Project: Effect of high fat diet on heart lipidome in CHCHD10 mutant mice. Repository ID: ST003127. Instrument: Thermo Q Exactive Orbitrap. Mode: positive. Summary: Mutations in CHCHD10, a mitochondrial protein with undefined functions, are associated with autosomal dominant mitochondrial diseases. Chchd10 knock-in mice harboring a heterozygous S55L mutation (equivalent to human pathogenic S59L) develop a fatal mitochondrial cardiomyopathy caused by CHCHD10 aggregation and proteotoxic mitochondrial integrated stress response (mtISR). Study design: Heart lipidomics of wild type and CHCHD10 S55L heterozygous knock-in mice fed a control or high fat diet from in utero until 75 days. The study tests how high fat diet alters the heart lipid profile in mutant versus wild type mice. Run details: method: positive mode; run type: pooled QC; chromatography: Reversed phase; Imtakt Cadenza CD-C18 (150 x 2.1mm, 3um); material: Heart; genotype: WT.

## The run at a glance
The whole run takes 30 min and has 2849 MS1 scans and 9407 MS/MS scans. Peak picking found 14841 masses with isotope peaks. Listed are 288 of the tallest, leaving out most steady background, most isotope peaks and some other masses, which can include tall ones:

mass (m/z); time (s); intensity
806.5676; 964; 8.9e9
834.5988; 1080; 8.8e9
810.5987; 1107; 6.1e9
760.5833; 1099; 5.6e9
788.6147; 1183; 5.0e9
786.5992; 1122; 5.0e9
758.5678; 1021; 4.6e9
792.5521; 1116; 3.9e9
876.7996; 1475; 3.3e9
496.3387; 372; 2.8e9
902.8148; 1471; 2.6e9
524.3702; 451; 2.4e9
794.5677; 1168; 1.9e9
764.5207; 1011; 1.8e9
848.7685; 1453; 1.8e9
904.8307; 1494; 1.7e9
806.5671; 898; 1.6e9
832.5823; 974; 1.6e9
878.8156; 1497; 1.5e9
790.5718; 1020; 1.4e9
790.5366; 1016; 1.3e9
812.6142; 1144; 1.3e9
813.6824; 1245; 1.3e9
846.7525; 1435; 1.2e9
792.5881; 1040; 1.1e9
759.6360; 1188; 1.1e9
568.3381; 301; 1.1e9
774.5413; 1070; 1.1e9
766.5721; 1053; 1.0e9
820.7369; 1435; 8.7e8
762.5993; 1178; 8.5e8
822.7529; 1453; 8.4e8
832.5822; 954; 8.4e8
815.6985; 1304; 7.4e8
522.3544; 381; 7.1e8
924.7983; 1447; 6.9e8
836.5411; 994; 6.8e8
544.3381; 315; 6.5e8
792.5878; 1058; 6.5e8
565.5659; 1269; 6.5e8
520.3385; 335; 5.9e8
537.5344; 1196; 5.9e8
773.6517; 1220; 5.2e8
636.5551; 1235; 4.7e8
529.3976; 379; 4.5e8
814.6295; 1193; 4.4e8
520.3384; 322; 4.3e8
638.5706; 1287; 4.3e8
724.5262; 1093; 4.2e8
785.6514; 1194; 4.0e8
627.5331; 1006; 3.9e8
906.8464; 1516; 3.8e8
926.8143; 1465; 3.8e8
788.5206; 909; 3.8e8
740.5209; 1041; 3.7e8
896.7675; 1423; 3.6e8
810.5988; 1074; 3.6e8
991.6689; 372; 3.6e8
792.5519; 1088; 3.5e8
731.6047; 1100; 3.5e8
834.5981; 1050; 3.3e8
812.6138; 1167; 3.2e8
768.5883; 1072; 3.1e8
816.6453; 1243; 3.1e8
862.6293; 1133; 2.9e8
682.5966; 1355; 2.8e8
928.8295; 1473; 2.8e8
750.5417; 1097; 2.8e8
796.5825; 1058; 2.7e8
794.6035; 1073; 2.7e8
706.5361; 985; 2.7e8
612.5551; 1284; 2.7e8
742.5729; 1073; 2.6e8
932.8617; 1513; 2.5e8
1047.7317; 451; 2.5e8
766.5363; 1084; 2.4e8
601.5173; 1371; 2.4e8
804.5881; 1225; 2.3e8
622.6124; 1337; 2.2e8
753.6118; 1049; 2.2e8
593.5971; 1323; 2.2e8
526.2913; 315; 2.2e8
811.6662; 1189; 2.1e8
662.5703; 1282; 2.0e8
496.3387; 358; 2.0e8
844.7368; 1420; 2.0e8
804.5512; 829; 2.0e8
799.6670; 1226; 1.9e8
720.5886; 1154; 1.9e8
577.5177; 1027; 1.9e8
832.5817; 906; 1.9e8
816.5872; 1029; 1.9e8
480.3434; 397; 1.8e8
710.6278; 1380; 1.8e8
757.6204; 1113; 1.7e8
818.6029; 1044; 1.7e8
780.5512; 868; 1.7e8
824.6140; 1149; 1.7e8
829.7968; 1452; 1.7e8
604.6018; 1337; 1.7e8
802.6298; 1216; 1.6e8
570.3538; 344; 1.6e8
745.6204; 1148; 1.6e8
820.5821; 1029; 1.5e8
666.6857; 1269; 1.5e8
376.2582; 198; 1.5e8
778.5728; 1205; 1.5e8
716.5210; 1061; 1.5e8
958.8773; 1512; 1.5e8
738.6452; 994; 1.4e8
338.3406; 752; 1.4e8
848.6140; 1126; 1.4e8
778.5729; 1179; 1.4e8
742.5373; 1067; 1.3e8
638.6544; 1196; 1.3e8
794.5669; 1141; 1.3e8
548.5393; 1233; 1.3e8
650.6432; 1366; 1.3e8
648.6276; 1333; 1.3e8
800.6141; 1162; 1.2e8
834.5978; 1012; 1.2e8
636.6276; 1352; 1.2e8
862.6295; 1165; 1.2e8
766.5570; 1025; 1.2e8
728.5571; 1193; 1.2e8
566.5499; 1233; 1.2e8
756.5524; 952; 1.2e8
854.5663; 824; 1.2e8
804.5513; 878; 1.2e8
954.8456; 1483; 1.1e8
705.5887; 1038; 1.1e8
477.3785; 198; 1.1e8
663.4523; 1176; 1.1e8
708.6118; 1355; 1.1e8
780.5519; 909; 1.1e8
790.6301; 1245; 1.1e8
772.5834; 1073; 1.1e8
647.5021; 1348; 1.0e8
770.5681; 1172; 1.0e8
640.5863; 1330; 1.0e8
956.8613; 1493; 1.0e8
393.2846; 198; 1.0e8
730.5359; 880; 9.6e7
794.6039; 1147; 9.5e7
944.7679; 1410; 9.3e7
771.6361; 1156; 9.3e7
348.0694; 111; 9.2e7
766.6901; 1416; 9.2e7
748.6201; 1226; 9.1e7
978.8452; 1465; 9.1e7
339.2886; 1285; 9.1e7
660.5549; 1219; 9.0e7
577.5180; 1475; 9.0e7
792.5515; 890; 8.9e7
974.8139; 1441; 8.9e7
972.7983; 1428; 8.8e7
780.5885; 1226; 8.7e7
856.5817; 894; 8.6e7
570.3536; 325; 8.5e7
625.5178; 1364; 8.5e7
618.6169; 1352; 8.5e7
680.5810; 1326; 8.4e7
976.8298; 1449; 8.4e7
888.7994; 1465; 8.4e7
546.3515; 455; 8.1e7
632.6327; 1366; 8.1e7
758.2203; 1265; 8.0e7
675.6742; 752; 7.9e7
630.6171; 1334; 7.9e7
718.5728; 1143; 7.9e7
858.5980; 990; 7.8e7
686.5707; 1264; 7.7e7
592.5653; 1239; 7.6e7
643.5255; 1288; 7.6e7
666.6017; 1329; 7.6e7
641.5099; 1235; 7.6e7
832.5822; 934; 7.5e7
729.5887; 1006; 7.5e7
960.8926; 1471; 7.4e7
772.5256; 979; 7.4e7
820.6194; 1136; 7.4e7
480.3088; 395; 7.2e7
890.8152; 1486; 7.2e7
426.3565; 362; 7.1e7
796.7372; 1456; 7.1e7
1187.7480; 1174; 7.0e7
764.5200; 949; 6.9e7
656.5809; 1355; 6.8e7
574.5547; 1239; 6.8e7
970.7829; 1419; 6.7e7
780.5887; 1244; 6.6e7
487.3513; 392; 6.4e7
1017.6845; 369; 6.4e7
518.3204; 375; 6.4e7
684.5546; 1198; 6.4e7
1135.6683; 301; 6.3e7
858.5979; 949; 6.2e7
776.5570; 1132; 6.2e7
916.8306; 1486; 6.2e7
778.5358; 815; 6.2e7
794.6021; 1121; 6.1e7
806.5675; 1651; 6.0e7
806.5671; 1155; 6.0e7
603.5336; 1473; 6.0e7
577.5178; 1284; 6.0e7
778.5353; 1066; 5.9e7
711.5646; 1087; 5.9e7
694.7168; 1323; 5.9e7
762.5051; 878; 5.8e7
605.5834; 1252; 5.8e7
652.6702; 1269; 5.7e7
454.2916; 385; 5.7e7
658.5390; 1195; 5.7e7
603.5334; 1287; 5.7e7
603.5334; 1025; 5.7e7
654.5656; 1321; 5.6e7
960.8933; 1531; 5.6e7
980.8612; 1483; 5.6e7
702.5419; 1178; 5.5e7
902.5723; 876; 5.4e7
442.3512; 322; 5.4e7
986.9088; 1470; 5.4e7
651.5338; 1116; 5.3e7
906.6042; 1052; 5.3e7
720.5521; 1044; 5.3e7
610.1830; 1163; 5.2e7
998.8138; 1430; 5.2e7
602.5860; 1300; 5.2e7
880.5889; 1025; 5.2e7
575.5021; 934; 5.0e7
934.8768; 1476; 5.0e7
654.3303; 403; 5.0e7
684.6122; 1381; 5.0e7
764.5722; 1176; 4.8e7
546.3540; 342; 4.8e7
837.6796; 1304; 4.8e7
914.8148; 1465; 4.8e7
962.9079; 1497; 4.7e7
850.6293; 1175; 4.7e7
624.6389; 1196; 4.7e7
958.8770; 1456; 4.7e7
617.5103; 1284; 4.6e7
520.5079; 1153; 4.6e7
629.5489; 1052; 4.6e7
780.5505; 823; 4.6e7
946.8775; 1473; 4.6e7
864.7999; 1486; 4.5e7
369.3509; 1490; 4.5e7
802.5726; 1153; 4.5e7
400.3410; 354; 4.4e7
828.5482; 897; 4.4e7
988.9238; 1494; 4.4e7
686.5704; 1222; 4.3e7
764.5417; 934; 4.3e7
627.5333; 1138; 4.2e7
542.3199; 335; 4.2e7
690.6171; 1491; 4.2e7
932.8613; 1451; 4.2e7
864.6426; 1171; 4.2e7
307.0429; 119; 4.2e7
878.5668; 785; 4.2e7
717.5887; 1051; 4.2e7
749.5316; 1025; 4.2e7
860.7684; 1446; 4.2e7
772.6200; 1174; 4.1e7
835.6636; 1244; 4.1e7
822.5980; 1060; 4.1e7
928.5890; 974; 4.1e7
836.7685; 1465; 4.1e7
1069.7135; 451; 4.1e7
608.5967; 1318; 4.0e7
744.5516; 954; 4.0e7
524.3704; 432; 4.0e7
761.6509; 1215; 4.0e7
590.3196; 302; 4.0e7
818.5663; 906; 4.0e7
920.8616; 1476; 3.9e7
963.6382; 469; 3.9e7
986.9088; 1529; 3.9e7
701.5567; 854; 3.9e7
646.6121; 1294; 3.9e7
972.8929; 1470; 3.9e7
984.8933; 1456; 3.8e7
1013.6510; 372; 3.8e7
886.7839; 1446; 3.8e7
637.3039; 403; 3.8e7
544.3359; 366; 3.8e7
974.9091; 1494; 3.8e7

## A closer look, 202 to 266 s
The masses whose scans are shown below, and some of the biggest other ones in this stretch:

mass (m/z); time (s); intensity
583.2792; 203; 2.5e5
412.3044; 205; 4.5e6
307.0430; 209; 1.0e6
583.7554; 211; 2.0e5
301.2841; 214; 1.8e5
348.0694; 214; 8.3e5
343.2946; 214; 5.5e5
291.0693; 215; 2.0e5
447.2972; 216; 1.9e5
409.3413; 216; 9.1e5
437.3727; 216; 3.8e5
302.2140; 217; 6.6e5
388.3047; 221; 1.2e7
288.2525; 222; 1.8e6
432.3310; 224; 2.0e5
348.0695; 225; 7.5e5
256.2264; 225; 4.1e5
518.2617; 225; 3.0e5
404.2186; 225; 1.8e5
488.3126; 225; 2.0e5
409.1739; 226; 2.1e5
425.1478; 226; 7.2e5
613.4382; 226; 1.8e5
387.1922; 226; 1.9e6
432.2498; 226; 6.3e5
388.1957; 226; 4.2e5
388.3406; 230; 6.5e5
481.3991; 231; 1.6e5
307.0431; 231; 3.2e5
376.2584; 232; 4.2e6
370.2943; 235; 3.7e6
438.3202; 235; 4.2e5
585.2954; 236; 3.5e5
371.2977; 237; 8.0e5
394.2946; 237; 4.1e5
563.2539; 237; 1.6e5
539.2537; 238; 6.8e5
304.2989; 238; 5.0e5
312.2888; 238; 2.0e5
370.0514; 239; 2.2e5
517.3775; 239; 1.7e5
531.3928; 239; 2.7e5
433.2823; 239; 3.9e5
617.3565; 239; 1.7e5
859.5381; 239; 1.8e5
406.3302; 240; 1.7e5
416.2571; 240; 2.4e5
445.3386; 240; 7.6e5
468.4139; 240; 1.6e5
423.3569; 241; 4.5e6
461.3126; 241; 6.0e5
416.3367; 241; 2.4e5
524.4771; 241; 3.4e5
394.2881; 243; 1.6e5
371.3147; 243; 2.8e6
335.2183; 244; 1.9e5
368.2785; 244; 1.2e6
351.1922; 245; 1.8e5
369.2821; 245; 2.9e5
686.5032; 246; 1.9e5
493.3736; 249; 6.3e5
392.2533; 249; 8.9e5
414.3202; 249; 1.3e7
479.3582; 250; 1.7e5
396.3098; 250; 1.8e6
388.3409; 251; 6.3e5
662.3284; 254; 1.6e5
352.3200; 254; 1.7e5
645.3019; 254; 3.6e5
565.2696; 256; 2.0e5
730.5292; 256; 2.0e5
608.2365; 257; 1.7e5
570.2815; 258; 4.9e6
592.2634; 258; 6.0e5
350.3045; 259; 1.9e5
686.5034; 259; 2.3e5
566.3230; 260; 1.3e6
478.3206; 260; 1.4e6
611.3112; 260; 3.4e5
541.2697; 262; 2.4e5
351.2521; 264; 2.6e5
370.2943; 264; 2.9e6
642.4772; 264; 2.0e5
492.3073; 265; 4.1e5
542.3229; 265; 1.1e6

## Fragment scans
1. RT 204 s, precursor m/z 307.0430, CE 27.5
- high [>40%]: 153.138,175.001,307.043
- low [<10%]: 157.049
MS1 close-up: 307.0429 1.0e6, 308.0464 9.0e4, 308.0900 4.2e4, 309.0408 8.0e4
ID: Tentatively Inosine, O=c1nc[nH]c2c1ncn2C1OC(CO)C(O)C1O (C10H12N4O5, [M+K]+). Another ion of the same compound would help confirm this. Confidence 0.59.
Peak assignments:
175.001 C5H4KN4O+
307.043 C10H12KN4O5+ (precursor)

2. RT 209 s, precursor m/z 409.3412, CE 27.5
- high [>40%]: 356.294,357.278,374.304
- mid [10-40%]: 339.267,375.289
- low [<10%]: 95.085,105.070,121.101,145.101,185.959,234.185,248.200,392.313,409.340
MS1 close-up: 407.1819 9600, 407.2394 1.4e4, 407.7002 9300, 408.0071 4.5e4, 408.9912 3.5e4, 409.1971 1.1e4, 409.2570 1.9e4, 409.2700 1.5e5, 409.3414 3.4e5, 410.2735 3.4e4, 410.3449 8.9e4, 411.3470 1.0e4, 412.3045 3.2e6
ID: Tentative composition C24H45N2O3+.

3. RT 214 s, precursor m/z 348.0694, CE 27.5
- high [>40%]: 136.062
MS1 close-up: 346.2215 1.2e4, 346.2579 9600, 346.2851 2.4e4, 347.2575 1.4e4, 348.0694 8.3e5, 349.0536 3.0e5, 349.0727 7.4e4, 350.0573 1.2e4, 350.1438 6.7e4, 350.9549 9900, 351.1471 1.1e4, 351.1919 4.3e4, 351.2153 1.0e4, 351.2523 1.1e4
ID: Tentatively adenosine 5'-monophosphate, Nc1ncnc2c1ncn2C1OC(COP(=O)(O)O)C(O)C1O or a related isomer (C10H14N5O7P, [M+H]+). Confidence 0.56.
Structure candidates for C10H14N5O7P [M+H]+, most likely first:
adenosine 5'-monophosphate, Nc1ncnc2c1ncn2C1OC(COP(=O)(O)O)C(O)C1O 47%
2'-Adenylic acid, Nc1ncnc2c1ncn2C1OC(CO)C(O)C1OP(=O)(O)O 7%
3'-AMP, Nc1ncnc2c1ncn2C1OC(CO)C(OP(=O)(O)O)C1O 4%
Alpha-adenosine monophosphate, Nc1ncnc2ncn(C3OC(COP(=O)(O)O)C(O)C3O)c12 4%
something else 38%
Peak assignments:
136.062 C5H6N5+

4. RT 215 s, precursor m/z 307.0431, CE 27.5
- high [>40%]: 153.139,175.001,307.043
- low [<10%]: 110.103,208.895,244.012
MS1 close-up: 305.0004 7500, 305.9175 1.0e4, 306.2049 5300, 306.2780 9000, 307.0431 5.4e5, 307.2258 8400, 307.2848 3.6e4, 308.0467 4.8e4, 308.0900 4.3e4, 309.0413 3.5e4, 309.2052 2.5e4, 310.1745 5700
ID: Neutral losses: C5H8O4 to 175.001.

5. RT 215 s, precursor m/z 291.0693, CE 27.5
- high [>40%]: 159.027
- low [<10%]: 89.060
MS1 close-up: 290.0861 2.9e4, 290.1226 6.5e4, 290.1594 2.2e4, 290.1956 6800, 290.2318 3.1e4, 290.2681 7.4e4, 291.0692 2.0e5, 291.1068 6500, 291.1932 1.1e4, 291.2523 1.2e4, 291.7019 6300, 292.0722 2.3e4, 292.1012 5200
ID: Tentative composition C10H12N4NaO5+. Confidence 0.70.
Structure candidates for C10H12N4O5 [M+Na]+, most likely first:
Inosine, O=c1nc[nH]c2c1ncn2C1OC(CO)C(O)C1O 33%
Allopurinol riboside, OCC1OC(n2ncc3c(O)ncnc32)C(O)C1O 3%
O=c1ncn(C2OC(CO)C(O)C2O)c2nc[nH]c12 3%
something else 61%
Peak assignments:
89.060 C4H9O2+
159.027 C5H4N4NaO+

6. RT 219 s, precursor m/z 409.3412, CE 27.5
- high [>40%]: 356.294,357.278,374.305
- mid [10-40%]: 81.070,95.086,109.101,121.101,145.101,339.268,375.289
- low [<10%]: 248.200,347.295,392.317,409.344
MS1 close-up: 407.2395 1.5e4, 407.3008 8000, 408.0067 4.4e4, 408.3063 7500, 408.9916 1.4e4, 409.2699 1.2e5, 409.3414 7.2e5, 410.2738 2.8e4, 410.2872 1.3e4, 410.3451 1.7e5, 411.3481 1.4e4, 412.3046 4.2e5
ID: Tentative composition C24H45N2O3+. Confidence 0.81.
Peak assignments:
81.070 C6H9+
95.086 C7H11+
109.101 C8H13+
121.101 C9H13+
145.101 C11H13+
248.200 C16H26NO+
347.295 C23H39O2+
356.294 C24H38NO+
374.305 C24H40NO2+
392.317 C24H42NO3+
409.344 C24H45N2O3+ (precursor)

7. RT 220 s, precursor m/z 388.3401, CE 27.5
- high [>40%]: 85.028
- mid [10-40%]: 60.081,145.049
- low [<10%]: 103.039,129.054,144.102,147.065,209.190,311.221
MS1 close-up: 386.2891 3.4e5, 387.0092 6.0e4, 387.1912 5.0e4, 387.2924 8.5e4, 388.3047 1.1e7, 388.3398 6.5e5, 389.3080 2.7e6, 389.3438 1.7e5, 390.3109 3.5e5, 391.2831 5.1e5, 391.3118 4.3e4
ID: [M+NH4]+ of C22H42O4, probably Di(2-ethylhexyl) adipate, CCCCC(CC)COC(=O)CCCCC(=O)OCC(CC)CCCC. This scan alone may not settle the call. Confidence 0.85. The spectrum may be mixed.
Structure candidates for C22H42O4 [M+NH4]+, most likely first:
Di(2-ethylhexyl) adipate, CCCCC(CC)COC(=O)CCCCC(=O)OCC(CC)CCCC 85%
something else 15%
Peak assignments:
85.028 C4H5O2+
103.039 C4H7O3+
129.054 C6H9O3+
145.049 C6H9O4+
147.065 C6H11O4+
209.190 C14H25O+

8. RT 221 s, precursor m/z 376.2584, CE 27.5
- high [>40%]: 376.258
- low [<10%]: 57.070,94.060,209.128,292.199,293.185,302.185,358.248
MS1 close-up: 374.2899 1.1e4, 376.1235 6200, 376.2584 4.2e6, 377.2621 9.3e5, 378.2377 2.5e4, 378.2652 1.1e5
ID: [M+H]+ of C21H33N3O3, probably CC(C)(C)C(=O)Nc1cc(NC(=O)C(C)(C)C)cc(NC(=O)C(C)(C)C)c1. Confidence 0.76.
Structure candidates for C21H33N3O3 [M+H]+, most likely first:
CC(C)(C)C(=O)Nc1cc(NC(=O)C(C)(C)C)cc(NC(=O)C(C)(C)C)c1 76%
something else 24%
Peak assignments:
57.070 C4H9+ from *C(C)(C)C
209.128 C11H17N2O2+
293.185 C16H25N2O3+
302.185 C17H24N3O2+
358.248 C21H32N3O2+
376.258 C21H34N3O3+ (precursor)

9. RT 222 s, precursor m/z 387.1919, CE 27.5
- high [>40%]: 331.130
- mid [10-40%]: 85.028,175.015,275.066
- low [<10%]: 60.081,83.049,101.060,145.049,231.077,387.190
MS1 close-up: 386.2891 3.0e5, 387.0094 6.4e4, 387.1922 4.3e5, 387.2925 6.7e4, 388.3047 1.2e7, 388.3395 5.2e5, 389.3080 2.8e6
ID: Tentative composition C21H27N2O5+. Confidence 0.75.
Peak assignments:
60.081 C3H10N+
83.049 C5H7O+
85.028 C4H5O2+
101.060 C5H9O2+
145.049 C6H9O4+
275.066 C13H11N2O5+
331.130 C17H19N2O5+
387.190 C21H27N2O5+ (precursor)

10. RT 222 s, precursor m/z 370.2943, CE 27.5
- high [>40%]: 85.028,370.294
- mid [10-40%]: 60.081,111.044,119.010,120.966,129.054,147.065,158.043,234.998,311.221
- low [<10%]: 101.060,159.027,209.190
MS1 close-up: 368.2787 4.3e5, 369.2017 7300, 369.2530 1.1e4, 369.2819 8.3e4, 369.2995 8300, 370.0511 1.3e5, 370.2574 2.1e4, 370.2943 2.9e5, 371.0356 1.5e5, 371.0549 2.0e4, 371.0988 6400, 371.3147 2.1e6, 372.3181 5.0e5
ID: Ion formula C21H40NO4+; adduct and structure open. Confidence 1.00. Likely class: Fatty Acyls. The spectrum may be mixed.
Peak assignments:
60.081 C3H10N+
85.028 C4H5O2+
101.060 C5H9O2+
111.044 C6H7O2+
129.054 C6H9O3+
147.065 C6H11O4+
209.190 C14H25O+
311.221 C18H31O4+
370.294 C21H40NO4+ (precursor)

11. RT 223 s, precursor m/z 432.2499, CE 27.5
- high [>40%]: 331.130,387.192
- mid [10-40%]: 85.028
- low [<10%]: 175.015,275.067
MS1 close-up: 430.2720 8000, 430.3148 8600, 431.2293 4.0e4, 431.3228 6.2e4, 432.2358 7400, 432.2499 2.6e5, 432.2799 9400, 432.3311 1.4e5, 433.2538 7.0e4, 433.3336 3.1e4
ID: Neutral losses: C2H7N to 387.192. Ranked ion formulas (unconfirmed): C21H39NO6P+, score 0.70. If right, neutral C21H38NO6P, [M+H]+. Assuming C21H39NO6P+: peaks explained: 387.192 C19H32O6P+, 331.130 C15H24O6P+, 275.067 C11H16O6P+, 175.015 C6H8O4P+, 85.028 C4H5O2+.

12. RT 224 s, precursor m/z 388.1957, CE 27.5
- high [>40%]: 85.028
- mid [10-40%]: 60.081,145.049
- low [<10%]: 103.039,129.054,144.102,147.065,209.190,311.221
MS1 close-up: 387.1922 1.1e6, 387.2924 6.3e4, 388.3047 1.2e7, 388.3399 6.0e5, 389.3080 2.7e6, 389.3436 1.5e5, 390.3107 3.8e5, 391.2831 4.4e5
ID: Ion C18H30NO8+, likely [M+H]+ of C18H29NO8; structure open. Confidence 0.71. The spectrum may be mixed.
Peak assignments:
60.081 C3H10N+
85.028 C4H5O2+
103.039 C4H7O3+
129.054 C6H9O3+
144.102 C7H14NO2+
145.049 C6H9O4+
147.065 C6H11O4+
209.190 C14H25O+

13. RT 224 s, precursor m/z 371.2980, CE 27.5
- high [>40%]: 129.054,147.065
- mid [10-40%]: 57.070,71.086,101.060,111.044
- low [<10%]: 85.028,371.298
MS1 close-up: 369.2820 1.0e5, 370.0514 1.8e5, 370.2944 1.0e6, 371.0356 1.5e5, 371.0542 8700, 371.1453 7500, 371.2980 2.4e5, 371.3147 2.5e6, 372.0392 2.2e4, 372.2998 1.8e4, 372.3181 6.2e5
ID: Tentatively the lipid CAR 14:1 (C21H40NO4, [M]+). What was isolated is the M+1 isotope of that ion. Confidence 0.57. The spectrum may be mixed.

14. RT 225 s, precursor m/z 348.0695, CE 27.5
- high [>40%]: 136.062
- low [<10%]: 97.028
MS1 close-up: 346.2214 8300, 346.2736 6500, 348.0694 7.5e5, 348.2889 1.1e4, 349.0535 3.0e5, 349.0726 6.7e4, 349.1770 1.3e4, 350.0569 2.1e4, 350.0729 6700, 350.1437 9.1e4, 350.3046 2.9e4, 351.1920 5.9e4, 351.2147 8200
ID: Tentatively adenosine 5'-monophosphate, Nc1ncnc2c1ncn2C1OC(COP(=O)(O)O)C(O)C1O or a related isomer (C10H14N5O7P, [M+H]+). Confidence 0.65.
Structure candidates for C10H14N5O7P [M+H]+, most likely first:
adenosine 5'-monophosphate, Nc1ncnc2c1ncn2C1OC(COP(=O)(O)O)C(O)C1O 41%
2'-Adenylic acid, Nc1ncnc2c1ncn2C1OC(CO)C(O)C1OP(=O)(O)O 7%
3'-AMP, Nc1ncnc2c1ncn2C1OC(CO)C(OP(=O)(O)O)C1O 5%
Alpha-adenosine monophosphate, Nc1ncnc2ncn(C3OC(COP(=O)(O)O)C(O)C3O)c12 3%
something else 44%
Peak assignments:
97.028 C5H5O2+
136.062 C5H6N5+

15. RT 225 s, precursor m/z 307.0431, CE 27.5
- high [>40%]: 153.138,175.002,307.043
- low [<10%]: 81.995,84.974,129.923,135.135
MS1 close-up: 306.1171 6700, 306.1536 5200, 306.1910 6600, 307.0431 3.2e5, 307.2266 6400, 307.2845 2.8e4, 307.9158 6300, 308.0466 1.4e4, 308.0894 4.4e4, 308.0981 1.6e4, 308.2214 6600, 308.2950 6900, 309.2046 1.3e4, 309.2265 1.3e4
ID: Neutral losses: C5H8O4 to 175.002.

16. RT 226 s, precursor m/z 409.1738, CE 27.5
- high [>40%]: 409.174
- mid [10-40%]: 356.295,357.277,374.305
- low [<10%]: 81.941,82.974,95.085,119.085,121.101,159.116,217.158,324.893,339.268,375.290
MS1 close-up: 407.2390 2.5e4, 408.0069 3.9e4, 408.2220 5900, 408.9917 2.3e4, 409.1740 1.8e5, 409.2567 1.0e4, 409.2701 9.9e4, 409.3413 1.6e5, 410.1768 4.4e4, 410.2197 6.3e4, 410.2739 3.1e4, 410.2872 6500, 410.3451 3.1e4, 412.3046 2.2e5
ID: Elutes with scan 9, and the two masses fit one molecule, C21H26N2O5, as [M+H]+ there and [M+Na]+ here. That would make the ion C21H26N2NaO5+.

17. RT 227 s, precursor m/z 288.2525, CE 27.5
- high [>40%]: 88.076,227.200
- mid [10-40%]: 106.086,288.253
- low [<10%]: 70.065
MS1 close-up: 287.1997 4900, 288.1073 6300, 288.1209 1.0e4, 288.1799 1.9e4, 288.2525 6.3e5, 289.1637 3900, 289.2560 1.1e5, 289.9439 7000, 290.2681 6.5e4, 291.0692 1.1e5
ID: [M+H]+ of C16H33NO3: Lauryl diethanolamide, CCCCCCCCCCCC(=O)N(CCO)CCO, or an isomer much like it. Confidence 0.97.
Peak assignments:
70.065 C4H8N+
88.076 C4H10NO+
106.086 C4H12NO2+
227.200 C14H27O2+
288.253 C16H34NO3+ (precursor)

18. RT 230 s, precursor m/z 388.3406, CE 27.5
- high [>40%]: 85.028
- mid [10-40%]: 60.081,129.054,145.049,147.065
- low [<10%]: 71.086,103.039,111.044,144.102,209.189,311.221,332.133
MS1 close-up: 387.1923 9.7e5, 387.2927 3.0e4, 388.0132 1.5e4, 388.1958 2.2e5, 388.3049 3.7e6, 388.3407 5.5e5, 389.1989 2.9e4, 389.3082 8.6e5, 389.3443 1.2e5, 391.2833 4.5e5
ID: [M+NH4]+ of C22H42O4, probably Di(2-ethylhexyl) adipate, CCCCC(CC)COC(=O)CCCCC(=O)OCC(CC)CCCC. This scan alone may not settle the call. Confidence 0.87. The spectrum may be mixed.
Structure candidates for C22H42O4 [M+NH4]+, most likely first:
Di(2-ethylhexyl) adipate, CCCCC(CC)COC(=O)CCCCC(=O)OCC(CC)CCCC 87%
something else 13%
Peak assignments:
71.086 C5H11+
85.028 C4H5O2+
103.039 C4H7O3+
111.044 C6H7O2+
129.054 C6H9O3+
145.049 C6H9O4+
147.065 C6H11O4+
209.189 C14H25O+

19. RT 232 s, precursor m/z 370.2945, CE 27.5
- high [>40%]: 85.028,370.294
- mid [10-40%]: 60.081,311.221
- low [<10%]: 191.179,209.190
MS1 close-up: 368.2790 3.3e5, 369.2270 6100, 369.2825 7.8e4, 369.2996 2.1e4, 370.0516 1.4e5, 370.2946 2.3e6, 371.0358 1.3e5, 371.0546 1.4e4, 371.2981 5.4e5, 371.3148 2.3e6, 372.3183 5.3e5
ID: acylcarnitine; CAR 14:1; C21H39NO4; [M+H]+.
Peak assignments:
60.081 C3H10N+
85.028 C4H5O2+
191.179 C14H23+
209.190 C14H25O+
311.221 C18H31O4+
370.294 C21H40NO4+ (precursor)

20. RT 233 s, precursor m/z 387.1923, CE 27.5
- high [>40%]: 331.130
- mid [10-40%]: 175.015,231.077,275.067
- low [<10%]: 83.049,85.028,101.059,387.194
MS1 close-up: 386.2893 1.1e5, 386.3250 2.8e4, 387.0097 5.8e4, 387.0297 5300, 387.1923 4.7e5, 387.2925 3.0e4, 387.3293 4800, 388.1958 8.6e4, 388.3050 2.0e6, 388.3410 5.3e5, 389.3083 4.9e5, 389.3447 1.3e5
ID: Tentative composition C21H27N2O5+.

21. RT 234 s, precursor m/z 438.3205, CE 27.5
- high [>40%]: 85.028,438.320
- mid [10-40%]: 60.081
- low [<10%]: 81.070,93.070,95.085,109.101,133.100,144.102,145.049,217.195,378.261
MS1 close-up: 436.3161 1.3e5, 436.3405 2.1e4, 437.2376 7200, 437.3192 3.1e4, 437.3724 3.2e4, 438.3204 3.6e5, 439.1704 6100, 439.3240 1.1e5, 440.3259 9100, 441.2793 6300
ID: acylcarnitine; CAR 18:3;O; C25H43NO5; [M+H]+.
Peak assignments:
60.081 C3H10N+
81.070 C6H9+
85.028 C4H5O2+
93.070 C7H9+
95.085 C7H11+
109.101 C8H13+
133.100 C10H13+
144.102 C7H14NO2+
145.049 C6H9O4+
217.195 C16H25+
438.320 C25H44NO5+ (precursor)

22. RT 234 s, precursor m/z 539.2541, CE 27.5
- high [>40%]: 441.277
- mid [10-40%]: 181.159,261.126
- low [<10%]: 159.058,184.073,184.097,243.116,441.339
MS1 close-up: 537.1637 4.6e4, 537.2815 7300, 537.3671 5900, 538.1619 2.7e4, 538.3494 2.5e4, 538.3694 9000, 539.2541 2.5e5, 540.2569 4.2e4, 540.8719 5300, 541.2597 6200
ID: Neutral losses: H3PO4 to 441.277. Ranked ion formulas (unconfirmed): C23H44N2O8PS+, score 0.60. If right, neutral C23H43N2O8PS, [M+H]+. Assuming C23H44N2O8PS+: fragments: 441.277 C23H41N2O4S+, 184.097 C9H14NO3+, 181.159 C12H21O+, 159.058 C6H11N2OS+.

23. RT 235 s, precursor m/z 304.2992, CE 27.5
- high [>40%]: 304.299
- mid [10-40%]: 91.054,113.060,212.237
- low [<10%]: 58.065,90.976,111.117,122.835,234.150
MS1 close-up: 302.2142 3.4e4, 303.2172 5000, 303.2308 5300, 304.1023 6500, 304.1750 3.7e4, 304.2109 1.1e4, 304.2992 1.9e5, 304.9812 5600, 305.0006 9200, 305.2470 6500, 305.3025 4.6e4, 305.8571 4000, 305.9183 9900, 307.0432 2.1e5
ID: Ion formula C21H38N+; adduct and structure open. Confidence 1.00.
Peak assignments:
58.065 C3H8N+
91.054 C7H7+
111.117 C8H15+
212.237 C14H30N+
304.299 C21H38N+ (precursor)

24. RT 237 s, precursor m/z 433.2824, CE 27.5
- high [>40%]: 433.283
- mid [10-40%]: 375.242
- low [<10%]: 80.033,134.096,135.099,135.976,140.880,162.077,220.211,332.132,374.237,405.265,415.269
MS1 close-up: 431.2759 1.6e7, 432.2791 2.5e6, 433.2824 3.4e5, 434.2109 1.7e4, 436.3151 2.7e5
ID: Fragments with one fitting formula: 162.077 C7H8N5+, 134.096 C9H12N+.

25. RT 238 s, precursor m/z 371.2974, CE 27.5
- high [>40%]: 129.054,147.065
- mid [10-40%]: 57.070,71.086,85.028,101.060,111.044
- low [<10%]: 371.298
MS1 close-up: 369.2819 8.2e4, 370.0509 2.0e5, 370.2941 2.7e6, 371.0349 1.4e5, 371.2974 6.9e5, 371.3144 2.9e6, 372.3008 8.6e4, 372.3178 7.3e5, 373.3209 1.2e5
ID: Tentatively the lipid CAR 14:1 (C21H40NO4, [M]+). What was isolated is the M+1 isotope of that ion. Confidence 0.57. The spectrum may be mixed.

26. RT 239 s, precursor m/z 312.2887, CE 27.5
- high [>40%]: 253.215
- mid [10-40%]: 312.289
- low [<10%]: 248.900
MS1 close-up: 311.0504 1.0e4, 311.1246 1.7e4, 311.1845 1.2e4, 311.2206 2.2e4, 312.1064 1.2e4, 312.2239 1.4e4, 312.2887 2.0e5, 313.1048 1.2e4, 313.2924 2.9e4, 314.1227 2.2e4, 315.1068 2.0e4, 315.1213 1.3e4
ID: Ion formula C19H38NO2+; adduct and structure open. Confidence 0.97.
Peak assignments:
253.215 C16H29O2+
312.289 C19H38NO2+ (precursor)

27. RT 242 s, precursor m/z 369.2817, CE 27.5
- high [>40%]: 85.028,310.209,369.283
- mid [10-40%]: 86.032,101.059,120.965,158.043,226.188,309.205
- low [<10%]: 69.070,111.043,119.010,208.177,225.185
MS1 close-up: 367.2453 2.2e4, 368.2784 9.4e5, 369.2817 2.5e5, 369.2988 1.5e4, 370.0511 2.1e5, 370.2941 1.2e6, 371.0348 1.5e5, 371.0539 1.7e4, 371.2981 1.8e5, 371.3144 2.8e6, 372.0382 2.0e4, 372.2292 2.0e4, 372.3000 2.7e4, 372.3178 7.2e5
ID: Tentative composition C21H38NO4+. What was isolated is the M+1 isotope of that ion.

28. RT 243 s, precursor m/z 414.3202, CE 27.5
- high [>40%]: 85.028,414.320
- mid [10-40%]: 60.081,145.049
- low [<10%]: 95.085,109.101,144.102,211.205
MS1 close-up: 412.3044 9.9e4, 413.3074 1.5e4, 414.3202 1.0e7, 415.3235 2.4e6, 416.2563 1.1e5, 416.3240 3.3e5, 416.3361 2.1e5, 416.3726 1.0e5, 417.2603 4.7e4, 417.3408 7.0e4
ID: [M+H]+ of CAR 16:1;O, C23H43NO5 (rule-based lipid annotation).
Peak assignments:
60.081 C3H10N+
85.028 C4H5O2+
95.085 C7H11+
109.101 C8H13+
144.102 C7H14NO2+
145.049 C6H9O4+
211.205 C14H27O+
414.320 C23H44NO5+ (precursor)

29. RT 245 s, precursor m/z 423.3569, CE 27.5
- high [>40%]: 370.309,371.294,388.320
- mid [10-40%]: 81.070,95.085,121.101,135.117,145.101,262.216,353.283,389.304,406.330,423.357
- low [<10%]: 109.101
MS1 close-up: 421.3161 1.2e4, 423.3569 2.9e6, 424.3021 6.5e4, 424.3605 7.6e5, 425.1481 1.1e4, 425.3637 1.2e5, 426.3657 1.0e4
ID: Neutral losses: NH3 to 406.330, H2O + NH3 to 388.320. Ranked ion formulas (unconfirmed): C25H47N2O3+, score 0.94. If right, neutral C25H46N2O3, [M+H]+. Assuming C25H47N2O3+: fragment formulas: 406.330 C25H44NO3+, 388.320 C25H42NO2+, 370.309 C25H40NO+, 262.216 C17H28NO+, 145.101 C11H13+, 135.117 C10H15+, 121.101 C9H13+, 109.101 C8H13+, 95.085 C7H11+, 81.070 C6H9+.

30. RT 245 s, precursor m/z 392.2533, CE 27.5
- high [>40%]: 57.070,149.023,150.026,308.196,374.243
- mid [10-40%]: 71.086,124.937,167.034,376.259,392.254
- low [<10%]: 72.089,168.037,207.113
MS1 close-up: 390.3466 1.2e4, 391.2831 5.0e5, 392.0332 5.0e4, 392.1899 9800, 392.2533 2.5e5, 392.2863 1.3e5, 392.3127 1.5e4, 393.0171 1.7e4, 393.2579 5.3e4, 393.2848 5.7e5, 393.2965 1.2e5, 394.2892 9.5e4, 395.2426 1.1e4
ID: Ion C21H34N3O4+, likely [M+H]+ of C21H33N3O4; structure open. Confidence 0.86.
Structure candidates for C21H33N3O4 [M+H]+, most likely first:
CC(C)(C)C(=O)Nc1cc(NC(=O)C(C)(C)C)c(O)c(NC(=O)C(C)(C)C)c1 (in silico) 19%
something else 81%
Peak assignments:
57.070 C4H9+
71.086 C5H11+
149.023 C8H5O3+
167.034 C8H7O4+
207.113 C11H15N2O2+
308.196 C16H26N3O3+
374.243 C21H32N3O3+
392.254 C21H34N3O4+ (precursor)

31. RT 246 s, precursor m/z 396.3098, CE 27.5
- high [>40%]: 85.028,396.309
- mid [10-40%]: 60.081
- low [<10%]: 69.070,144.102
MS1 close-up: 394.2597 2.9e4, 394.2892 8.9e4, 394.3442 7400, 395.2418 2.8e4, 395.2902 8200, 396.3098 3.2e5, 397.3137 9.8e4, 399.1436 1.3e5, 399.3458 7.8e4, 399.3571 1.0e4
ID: Ion formula C23H42NO4+; adduct and structure open. Confidence 1.00.
Peak assignments:
60.081 C3H10N+
69.070 C5H9+
85.028 C4H5O2+
144.102 C7H14NO2+
396.309 C23H42NO4+ (precursor)

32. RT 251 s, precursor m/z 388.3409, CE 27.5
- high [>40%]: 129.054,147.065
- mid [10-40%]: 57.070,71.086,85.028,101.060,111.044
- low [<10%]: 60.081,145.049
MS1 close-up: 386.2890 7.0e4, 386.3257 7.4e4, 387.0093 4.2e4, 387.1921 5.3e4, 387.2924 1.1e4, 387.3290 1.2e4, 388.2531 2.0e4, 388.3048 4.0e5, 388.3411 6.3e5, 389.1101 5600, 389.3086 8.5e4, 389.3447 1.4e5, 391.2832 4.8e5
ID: Ion formula C22H46NO4+; adduct and structure open. Confidence 1.00. Likely class: Fatty Acyls.
Peak assignments:
57.070 C4H9+
71.086 C5H11+
85.028 C4H5O2+
101.060 C5H9O2+
111.044 C6H7O2+
129.054 C6H9O3+
145.049 C6H9O4+
147.065 C6H11O4+

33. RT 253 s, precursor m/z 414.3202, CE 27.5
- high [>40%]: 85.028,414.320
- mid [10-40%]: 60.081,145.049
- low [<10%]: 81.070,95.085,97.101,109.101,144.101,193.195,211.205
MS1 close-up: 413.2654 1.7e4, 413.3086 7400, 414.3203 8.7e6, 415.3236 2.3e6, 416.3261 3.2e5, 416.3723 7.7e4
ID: Fragments are those of a acylcarnitine. Mass fits CAR 16:1;O, C23H43NO5, as [M+H]+.
Peak assignments:
60.081 C3H10N+
81.070 C6H9+
85.028 C4H5O2+
95.085 C7H11+
97.101 C7H13+
109.101 C8H13+
144.101 C7H14NO2+
145.049 C6H9O4+
193.195 C14H25+
211.205 C14H27O+
414.320 C23H44NO5+ (precursor)

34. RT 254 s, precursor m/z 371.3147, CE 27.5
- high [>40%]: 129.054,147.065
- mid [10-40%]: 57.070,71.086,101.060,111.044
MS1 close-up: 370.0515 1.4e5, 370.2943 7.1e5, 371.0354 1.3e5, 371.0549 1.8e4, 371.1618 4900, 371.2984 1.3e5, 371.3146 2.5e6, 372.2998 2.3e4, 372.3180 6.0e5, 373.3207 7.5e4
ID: C22H42O4, seen as [M+H]+. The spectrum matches Di(2-ethylhexyl) adipate, C(C)C(CCCC)COC(=O)CCCCC(=O)OCC(CC)CCCC (MSI level 2).
Peak assignments:
57.070 C4H9+ from *CCCC
71.086 C5H11+
101.060 C5H9O2+
111.044 C6H7O2+
129.054 C6H9O3+
147.065 C6H11O4+

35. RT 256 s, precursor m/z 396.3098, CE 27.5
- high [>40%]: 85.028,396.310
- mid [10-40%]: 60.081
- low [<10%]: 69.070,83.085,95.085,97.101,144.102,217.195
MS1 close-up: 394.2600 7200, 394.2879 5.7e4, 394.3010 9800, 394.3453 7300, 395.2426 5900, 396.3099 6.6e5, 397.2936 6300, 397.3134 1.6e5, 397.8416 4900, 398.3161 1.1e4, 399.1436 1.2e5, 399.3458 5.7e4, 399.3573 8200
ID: Ion formula C23H42NO4+; adduct and structure open. Confidence 1.00.
Peak assignments:
60.081 C3H10N+
69.070 C5H9+
83.085 C6H11+
85.028 C4H5O2+
95.085 C7H11+
97.101 C7H13+
144.102 C7H14NO2+
217.195 C16H25+
396.310 C23H42NO4+ (precursor)

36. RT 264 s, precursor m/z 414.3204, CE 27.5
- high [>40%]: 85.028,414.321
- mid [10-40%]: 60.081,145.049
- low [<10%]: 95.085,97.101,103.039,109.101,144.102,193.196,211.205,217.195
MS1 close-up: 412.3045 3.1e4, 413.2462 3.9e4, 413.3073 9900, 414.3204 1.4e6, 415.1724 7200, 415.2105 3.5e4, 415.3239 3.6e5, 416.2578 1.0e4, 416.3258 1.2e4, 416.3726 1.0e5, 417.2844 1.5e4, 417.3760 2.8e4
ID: [M+H]+ of CAR 16:1;O, C23H43NO5 (rule-based lipid annotation).
Peak assignments:
60.081 C3H10N+
85.028 C4H5O2+
95.085 C7H11+
97.101 C7H13+
103.039 C4H7O3+
109.101 C8H13+
144.102 C7H14NO2+
145.049 C6H9O4+
193.196 C14H25+
211.205 C14H27O+
217.195 C16H25+
414.321 C23H44NO5+ (precursor)

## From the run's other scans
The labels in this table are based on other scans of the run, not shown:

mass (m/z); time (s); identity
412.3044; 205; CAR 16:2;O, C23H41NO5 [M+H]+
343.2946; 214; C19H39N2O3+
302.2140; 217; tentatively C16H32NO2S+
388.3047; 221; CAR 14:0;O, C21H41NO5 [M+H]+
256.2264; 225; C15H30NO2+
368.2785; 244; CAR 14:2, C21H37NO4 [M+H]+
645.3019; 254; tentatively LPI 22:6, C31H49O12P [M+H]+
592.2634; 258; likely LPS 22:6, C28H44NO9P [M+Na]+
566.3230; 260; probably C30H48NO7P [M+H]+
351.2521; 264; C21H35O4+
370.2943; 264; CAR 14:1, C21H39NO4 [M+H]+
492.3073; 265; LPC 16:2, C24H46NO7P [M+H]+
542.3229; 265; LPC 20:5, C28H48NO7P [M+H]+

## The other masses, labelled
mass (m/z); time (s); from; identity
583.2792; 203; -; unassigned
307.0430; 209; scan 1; tentatively Inosine, C10H12N4O5 [M+K]+
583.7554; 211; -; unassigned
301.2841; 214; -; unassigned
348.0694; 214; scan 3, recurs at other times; tentatively adenosine 5'-monophosphate or an isomer, C10H14N5O7P [M+H]+ (perhaps background, or a peak's tail)
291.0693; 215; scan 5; tentatively C10H12N4NaO5+
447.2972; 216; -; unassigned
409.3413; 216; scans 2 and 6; tentatively C24H45N2O3+
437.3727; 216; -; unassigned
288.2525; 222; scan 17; Lauryl diethanolamide or an isomer, C16H33NO3 [M+H]+, usually a lab contaminant
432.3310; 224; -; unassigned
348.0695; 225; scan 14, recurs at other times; tentatively adenosine 5'-monophosphate or an isomer, C10H14N5O7P [M+H]+ (perhaps background, or a peak's tail)
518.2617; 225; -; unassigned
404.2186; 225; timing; probably [M+NH4]+ of the molecule that gives 387.1922 (tentatively C21H26N2O5)
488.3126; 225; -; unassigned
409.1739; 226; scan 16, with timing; probably [M+Na]+ of the molecule that gives 387.1922 (tentatively C21H26N2O5)
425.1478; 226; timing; probably [M+K]+ of the molecule that gives 387.1922 (tentatively C21H26N2O5)
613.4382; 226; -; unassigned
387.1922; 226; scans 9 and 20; tentatively C21H27N2O5+, which with 409.1739, 404.2186 and 425.1478 fits [M+H]+ of C21H26N2O5
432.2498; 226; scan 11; unassigned
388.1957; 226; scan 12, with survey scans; probably an isotope peak of 387.1922, and not the ion that its scan alone suggests
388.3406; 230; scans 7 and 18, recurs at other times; likely Di(2-ethylhexyl) adipate, C22H42O4 [M+NH4]+ (the spectrum may be mixed), usually a lab contaminant (perhaps background, or a peak's tail)
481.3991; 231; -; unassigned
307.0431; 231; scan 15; unassigned
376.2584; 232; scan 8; likely CC(C)(C)C(=O)Nc1cc(NC(=O)C(C)(C)C)cc(NC(=O)C(C)(C)C)c1, C21H33N3O3 [M+H]+, usually a lab contaminant
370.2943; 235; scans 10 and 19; CAR 14:1, C21H39NO4 [M+H]+
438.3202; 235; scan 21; CAR 18:3;O, C25H43NO5 [M+H]+
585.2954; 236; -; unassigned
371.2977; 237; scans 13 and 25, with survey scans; probably an isotope peak of 370.2943
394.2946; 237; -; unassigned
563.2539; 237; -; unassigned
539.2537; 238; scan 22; unassigned
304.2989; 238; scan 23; C21H38N+
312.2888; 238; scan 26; C19H38NO2+
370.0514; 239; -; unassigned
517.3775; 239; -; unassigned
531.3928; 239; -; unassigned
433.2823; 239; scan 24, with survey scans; probably an isotope peak of 430.2728
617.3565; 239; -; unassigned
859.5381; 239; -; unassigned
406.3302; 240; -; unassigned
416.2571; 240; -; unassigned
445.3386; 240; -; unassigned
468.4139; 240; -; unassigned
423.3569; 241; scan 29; unassigned
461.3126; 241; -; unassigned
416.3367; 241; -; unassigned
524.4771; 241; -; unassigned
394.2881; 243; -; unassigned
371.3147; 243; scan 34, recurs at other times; putatively Di(2-ethylhexyl) adipate, C22H42O4 [M+H]+, usually a lab contaminant (perhaps background, or a peak's tail)
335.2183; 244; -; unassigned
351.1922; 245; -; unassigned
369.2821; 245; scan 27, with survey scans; probably an isotope peak of 368.2785
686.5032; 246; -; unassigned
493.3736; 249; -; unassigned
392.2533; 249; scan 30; probably C21H33N3O4 [M+H]+
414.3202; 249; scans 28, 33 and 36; CAR 16:1;O, C23H43NO5 [M+H]+
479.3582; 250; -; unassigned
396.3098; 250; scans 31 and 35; C23H42NO4+
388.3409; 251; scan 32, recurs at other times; C22H46NO4+ (perhaps background, or a peak's tail)
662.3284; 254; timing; probably [M+NH4]+ of the molecule that gives 645.3019 (tentatively LPI 22:6)
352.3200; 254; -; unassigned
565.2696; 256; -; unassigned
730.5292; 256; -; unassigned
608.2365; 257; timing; probably [M+K]+ of the molecule that gives 592.2634 (likely LPS 22:6)
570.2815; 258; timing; probably [M+H]+ of the molecule that gives 592.2634 (likely LPS 22:6)
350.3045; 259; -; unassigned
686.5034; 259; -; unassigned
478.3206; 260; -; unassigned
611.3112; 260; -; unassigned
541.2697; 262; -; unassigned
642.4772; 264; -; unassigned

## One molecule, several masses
- At 226 s, 4 masses probably come from one molecule, C21H26N2O5: 387.1922 [M+H]+, 409.1739 [M+Na]+, 404.2186 [M+NH4]+ and 425.1478 [M+K]+.
- At 254 s, 2 masses probably come from one molecule, tentatively LPI 22:6 (C31H49O12P): 645.3019 [M+H]+ and 662.3284 [M+NH4]+.
- At 258 s, 3 masses probably come from one molecule, likely LPS 22:6 (C28H44NO9P): 592.2634 [M+Na]+, 570.2815 [M+H]+ and 608.2365 [M+K]+.